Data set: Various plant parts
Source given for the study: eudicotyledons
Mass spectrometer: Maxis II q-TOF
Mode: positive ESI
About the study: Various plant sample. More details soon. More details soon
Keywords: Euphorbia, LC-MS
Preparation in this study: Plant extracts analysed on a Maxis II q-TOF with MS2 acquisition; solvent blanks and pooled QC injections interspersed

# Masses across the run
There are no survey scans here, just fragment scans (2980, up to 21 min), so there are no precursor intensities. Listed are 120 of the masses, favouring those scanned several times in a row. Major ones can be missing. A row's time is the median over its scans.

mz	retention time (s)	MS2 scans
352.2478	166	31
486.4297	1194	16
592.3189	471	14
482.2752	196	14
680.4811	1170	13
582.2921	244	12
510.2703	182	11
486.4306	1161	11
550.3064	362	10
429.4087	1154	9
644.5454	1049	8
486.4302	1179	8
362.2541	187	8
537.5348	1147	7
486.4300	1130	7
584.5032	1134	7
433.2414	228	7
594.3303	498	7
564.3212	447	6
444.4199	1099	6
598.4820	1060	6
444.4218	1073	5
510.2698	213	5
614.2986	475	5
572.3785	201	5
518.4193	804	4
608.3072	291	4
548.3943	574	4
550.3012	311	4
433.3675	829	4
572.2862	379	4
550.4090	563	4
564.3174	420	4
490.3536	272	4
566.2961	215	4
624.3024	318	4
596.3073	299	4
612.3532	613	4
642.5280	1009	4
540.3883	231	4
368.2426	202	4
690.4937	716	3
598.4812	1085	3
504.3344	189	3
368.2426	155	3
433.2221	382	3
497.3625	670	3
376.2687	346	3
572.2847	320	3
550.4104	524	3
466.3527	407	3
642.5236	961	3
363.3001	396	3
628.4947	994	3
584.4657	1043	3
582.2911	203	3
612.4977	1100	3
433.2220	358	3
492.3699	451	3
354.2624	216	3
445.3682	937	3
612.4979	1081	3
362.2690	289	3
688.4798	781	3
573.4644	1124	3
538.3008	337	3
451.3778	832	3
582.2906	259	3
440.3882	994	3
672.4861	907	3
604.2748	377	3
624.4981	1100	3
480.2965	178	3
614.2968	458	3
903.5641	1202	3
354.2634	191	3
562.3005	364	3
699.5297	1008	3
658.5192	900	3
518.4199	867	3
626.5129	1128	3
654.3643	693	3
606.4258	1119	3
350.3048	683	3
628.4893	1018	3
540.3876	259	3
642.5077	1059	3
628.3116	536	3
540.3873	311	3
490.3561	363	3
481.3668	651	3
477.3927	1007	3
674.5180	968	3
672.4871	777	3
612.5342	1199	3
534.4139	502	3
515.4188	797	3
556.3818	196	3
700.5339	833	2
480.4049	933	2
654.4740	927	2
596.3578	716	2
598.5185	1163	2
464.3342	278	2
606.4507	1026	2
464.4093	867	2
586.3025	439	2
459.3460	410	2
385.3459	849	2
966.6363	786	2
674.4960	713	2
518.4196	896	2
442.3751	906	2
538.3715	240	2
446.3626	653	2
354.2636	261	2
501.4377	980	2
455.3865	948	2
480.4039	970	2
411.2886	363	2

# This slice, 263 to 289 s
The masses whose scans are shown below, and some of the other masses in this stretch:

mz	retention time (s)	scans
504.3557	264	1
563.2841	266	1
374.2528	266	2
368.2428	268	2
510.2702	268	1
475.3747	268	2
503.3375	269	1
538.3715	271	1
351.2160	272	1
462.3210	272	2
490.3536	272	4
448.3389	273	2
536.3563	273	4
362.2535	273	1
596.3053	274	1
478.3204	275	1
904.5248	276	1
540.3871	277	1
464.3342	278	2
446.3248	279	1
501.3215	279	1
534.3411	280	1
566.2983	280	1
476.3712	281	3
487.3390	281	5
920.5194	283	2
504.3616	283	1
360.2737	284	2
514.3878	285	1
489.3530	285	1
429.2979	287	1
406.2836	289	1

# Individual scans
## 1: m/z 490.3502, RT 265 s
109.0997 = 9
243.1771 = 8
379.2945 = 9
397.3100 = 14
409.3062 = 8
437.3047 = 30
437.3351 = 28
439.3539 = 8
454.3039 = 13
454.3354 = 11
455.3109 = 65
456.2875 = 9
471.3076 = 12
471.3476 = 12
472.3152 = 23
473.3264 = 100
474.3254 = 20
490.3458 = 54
The ion is C29H48NO5+. (p = 0.99)

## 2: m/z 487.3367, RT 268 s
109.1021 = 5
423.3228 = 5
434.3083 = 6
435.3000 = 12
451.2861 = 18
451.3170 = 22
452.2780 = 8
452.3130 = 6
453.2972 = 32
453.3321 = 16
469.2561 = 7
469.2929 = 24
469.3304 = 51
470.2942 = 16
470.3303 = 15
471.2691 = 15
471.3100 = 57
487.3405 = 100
Precursor loses 2 H2O to 451.3170. Best ion formula, uncertain: C30H47O5+. This scan alone may not settle the call. (p = 0.84)

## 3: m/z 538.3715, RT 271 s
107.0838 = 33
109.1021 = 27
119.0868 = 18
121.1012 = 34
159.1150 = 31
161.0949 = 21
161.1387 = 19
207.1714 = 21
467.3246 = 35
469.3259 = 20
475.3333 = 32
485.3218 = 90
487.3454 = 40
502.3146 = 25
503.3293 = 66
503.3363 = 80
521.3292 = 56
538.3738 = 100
Precursor loses H2O + NH3 to 503.3363, H2O + NH3 to 503.3293. The ion is C30H52NO7+. This scan alone may not settle the call. (p = 0.98)

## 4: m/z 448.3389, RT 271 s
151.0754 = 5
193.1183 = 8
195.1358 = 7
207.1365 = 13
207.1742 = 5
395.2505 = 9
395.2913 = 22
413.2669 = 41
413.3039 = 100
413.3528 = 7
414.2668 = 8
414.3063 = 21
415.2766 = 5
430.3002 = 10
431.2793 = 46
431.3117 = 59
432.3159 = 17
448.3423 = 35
Likely formula C27H42O4 ([M+NH4]+, ion C27H46NO4+). (p = 0.93)

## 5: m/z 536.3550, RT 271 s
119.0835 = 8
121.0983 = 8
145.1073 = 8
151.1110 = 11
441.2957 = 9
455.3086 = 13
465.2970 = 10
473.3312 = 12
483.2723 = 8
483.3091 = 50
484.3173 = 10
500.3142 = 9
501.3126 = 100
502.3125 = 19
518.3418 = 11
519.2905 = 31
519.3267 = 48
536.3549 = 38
Precursor loses NH3 to 519.3267, H2O to 518.3418. Likely formula C30H46O7 ([M+NH4]+, ion C30H50NO7+). This scan alone may not settle the call. (p = 0.85).
Ranked candidates for C30H46O7 [M+NH4]+:
Cucurbitacin F, CC(C)(O)C=CC(=O)C(C)(O)C1C(O)CC2(C)C3CC=C4C(CC(O)C(O)C4(C)C)C3(C)C(=O)CC12C: 9%
CC(C)(C=CCC(C(=O)O)C1C(O)CC2(C)C3=CC(=O)C4C(C)(C)C(O)CCC4(C)C3CCC12C)OO: 4%
something else: 87%

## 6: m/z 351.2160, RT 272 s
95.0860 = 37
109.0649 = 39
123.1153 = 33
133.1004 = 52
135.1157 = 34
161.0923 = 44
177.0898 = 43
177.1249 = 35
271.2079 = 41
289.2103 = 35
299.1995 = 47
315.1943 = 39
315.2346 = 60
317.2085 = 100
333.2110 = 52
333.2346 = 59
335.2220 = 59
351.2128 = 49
Precursor loses 2 H2O to 315.1943. The ion is C20H31O5+. (p = 0.98)

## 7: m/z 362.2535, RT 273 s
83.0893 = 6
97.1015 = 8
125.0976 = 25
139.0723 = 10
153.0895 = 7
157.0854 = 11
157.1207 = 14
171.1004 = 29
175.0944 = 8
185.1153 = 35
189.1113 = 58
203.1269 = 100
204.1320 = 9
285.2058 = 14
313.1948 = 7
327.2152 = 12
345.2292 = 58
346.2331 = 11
The ion is C18H36NO6+. (p = 1.00) Class: Fatty Acyls.

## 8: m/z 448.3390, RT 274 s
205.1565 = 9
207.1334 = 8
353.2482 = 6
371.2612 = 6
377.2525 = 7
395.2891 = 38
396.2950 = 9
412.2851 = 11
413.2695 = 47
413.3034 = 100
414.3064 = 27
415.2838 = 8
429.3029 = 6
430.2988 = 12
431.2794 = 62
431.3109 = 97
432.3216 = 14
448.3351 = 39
Likely formula C27H42O4 ([M+NH4]+, ion C27H46NO4+). (p = 0.93)

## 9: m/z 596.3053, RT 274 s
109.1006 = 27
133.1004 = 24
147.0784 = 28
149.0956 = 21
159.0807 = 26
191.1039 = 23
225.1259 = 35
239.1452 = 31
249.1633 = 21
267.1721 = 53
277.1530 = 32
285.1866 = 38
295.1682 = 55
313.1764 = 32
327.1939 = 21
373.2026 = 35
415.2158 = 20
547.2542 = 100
Best ion formula, uncertain: C30H46NO11+. (p = 0.70)

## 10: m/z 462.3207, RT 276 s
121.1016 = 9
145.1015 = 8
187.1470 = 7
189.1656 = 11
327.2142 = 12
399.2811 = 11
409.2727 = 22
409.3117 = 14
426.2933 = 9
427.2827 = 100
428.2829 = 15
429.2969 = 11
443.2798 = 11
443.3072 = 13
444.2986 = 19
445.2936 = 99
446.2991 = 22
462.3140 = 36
Precursor loses NH3 to 445.2936, H2O + NH3 to 427.2827. Best ion formula, uncertain: C27H44NO5+. (p = 0.54)

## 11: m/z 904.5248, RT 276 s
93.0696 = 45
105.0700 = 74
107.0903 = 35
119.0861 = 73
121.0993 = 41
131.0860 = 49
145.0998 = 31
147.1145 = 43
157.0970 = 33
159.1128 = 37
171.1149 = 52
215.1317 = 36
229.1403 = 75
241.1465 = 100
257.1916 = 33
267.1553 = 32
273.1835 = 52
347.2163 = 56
No formula scored well. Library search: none.

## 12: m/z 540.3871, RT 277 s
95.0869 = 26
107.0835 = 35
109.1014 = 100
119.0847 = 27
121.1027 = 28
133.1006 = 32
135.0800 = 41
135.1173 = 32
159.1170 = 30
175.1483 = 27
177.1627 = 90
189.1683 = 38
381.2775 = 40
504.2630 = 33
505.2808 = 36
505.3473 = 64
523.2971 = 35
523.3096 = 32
Precursor loses H2O + NH3 to 505.3473. Likely formula C30H50O7 ([M+NH4]+, ion C30H54NO7+). This scan alone may not settle the call. (p = 0.81)

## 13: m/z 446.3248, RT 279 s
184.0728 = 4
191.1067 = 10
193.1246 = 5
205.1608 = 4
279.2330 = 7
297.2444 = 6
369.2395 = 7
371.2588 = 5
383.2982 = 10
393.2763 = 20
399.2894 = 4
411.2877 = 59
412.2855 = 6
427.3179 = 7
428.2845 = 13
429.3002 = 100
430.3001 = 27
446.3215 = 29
Likely formula C27H40O4 ([M+NH4]+, ion C27H44NO4+). (p = 0.92)

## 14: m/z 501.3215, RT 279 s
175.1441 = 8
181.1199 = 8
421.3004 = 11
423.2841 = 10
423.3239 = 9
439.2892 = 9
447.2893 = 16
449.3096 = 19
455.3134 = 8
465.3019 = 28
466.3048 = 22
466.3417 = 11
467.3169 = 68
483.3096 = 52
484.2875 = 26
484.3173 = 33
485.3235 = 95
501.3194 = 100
Precursor loses H2O to 483.3096, 2 H2O to 465.3019, 3 H2O to 447.2893. Best ion formula, uncertain: C30H45O6+.

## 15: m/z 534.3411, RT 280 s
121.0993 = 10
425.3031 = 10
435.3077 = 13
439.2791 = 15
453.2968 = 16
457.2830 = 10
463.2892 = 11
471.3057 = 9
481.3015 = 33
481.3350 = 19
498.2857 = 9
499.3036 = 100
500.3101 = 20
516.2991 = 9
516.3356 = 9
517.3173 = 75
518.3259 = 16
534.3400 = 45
Precursor loses NH3 to 517.3173, H2O + NH3 to 499.3036. Best ion formula, uncertain: C30H48NO7+. (p = 0.57)

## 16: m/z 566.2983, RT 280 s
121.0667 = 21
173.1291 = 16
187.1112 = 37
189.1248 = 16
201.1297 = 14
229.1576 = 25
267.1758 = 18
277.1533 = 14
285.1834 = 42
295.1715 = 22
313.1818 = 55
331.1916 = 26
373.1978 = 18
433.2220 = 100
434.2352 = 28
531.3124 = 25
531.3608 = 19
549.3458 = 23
Best ion formula, uncertain: C29H44NO10+. (p = 0.59)

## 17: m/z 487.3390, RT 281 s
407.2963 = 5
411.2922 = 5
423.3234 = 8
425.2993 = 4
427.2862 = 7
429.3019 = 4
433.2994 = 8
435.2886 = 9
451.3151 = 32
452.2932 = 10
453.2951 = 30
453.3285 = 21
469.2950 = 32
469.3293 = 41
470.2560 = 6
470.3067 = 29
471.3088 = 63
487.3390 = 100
Precursor loses H2O to 469.3293, 2 H2O to 451.3151, CH2O2 + H2O to 423.3234. Best ion formula, uncertain: C30H47O5+. (p = 0.73).
Ranked candidates for C30H46O5 [M+H]+:
Quillaic acid, CC1(C)CCC2(C(=O)O)C(O)CC3(C)C(=CCC4C5(C)CCC(O)C(C)(C=O)C5CCC43C)C2C1: 6%
actinidic acid, C=C1CCC2(C(=O)O)CCC3(C)C(=CCC4C5(C)CC(O)C(O)C(C)(CO)C5CCC43C)C2C1C: 5%
something else: 89%

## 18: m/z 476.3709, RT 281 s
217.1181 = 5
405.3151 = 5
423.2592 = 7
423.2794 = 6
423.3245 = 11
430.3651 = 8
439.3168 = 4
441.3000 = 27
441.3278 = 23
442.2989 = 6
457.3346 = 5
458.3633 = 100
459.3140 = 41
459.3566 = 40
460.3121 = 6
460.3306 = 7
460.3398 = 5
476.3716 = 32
Precursor loses H2O to 458.3633. Best ion formula, uncertain: C29H50NO4+. This scan alone may not settle the call.

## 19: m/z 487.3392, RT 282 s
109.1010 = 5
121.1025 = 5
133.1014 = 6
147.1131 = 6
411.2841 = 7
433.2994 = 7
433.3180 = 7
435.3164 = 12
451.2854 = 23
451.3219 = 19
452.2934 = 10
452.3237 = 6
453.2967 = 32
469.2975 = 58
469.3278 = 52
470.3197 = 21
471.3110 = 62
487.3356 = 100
Precursor loses H2O to 469.3278. Best ion formula, uncertain: C30H47O5+. (p = 0.85)

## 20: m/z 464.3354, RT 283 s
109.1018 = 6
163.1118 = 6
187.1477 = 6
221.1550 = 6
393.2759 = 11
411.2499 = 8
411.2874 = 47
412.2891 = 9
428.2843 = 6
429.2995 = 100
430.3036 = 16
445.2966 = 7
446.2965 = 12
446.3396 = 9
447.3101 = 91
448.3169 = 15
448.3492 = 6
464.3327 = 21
Likely formula C27H42O5 ([M+NH4]+, ion C27H46NO5+). (p = 0.92).
Ranked candidates for C27H42O5 [M+NH4]+:
CC(CCC(=O)O)C1CCC2(C)C3C(=O)CC4C(C)(C)C(O)CCC4(C)C3C(=O)CC12C: 11%
something else: 89%

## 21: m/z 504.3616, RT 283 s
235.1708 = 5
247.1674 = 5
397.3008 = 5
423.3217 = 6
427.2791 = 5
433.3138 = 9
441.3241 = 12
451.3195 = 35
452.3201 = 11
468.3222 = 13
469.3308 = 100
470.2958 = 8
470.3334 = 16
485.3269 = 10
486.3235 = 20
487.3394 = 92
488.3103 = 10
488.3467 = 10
Likely formula C30H46O5 ([M+NH4]+, ion C30H50NO5+). This scan alone may not settle the call. (p = 0.78)

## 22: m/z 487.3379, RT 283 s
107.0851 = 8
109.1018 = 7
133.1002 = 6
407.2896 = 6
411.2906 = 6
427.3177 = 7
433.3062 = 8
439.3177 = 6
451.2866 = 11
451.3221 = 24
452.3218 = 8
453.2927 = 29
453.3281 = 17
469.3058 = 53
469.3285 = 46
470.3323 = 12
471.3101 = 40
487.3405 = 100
Precursor loses H2O to 469.3285, 3 H2O to 433.3062, C2H4O2 to 427.3177. Best ion formula, uncertain: C30H47O5+. (p = 0.52)

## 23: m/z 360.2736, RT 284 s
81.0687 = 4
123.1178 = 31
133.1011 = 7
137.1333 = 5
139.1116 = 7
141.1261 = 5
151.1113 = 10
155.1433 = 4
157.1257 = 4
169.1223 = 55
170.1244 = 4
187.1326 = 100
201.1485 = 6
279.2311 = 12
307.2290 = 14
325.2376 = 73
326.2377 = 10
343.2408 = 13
Likely formula C19H34O5 ([M+NH4]+, ion C19H38NO5+). (p = 0.97)

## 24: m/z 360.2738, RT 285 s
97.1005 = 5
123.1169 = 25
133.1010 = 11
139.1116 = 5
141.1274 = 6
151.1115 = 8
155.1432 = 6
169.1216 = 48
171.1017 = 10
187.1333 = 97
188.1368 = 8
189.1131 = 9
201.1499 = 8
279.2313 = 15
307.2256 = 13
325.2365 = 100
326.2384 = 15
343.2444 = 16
Likely formula C19H34O5 ([M+NH4]+, ion C19H38NO5+). (p = 0.96)

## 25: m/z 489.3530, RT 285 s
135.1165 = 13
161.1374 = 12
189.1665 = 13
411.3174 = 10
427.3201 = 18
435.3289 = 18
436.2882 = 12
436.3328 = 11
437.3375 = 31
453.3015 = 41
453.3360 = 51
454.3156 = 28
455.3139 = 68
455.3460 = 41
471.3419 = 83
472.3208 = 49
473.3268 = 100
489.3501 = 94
Precursor loses H2O to 471.3419, H2O + NH3 to 454.3156. Candidate ion formulas, none certain: C25H49N2O7+ 0.68. The first would be C25H48N2O7 as [M+H]+. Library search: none.

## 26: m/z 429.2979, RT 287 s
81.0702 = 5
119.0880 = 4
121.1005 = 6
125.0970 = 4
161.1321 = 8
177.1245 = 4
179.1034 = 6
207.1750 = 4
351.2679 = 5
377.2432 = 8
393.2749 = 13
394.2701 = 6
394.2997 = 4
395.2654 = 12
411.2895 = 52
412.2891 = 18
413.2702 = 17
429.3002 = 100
Precursor loses H2O to 411.2895, 2 H2O to 393.2749. Best ion formula, uncertain: C27H41O4+. (p = 0.54)

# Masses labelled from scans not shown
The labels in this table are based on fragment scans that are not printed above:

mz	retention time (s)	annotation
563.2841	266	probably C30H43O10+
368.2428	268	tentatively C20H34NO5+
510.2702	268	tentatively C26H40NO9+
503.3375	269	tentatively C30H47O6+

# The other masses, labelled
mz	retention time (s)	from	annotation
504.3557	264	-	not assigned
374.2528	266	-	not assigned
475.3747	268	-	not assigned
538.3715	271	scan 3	probably C30H52NO7+
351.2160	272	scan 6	C20H31O5+
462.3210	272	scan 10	tentatively C27H44NO5+
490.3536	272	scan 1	C29H48NO5+
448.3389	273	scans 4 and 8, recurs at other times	probably C27H42O4 [M+NH4]+ (perhaps background, or a peak's tail)
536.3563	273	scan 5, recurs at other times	probably C30H46O7 [M+NH4]+ (perhaps background, or a peak's tail)
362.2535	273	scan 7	C18H36NO6+
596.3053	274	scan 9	tentatively C30H46NO11+
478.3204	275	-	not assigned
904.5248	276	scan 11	not assigned
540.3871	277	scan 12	probably C30H50O7 [M+NH4]+
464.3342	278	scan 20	probably C27H42O5 [M+NH4]+
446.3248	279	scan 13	probably C27H40O4 [M+NH4]+
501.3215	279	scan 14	tentatively C30H45O6+
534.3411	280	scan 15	tentatively C30H48NO7+
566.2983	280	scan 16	tentatively C29H44NO10+
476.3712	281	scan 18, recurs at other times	tentatively C29H50NO4+ (perhaps background, or a peak's tail)
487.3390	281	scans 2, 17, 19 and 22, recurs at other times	tentatively C30H47O5+ (perhaps background, or a peak's tail)
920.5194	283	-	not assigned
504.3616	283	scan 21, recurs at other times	probably C30H46O5 [M+NH4]+ (perhaps background, or a peak's tail)
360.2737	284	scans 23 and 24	probably C19H34O5 [M+NH4]+
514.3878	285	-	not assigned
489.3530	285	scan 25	not assigned
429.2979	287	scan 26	tentatively C27H41O4+
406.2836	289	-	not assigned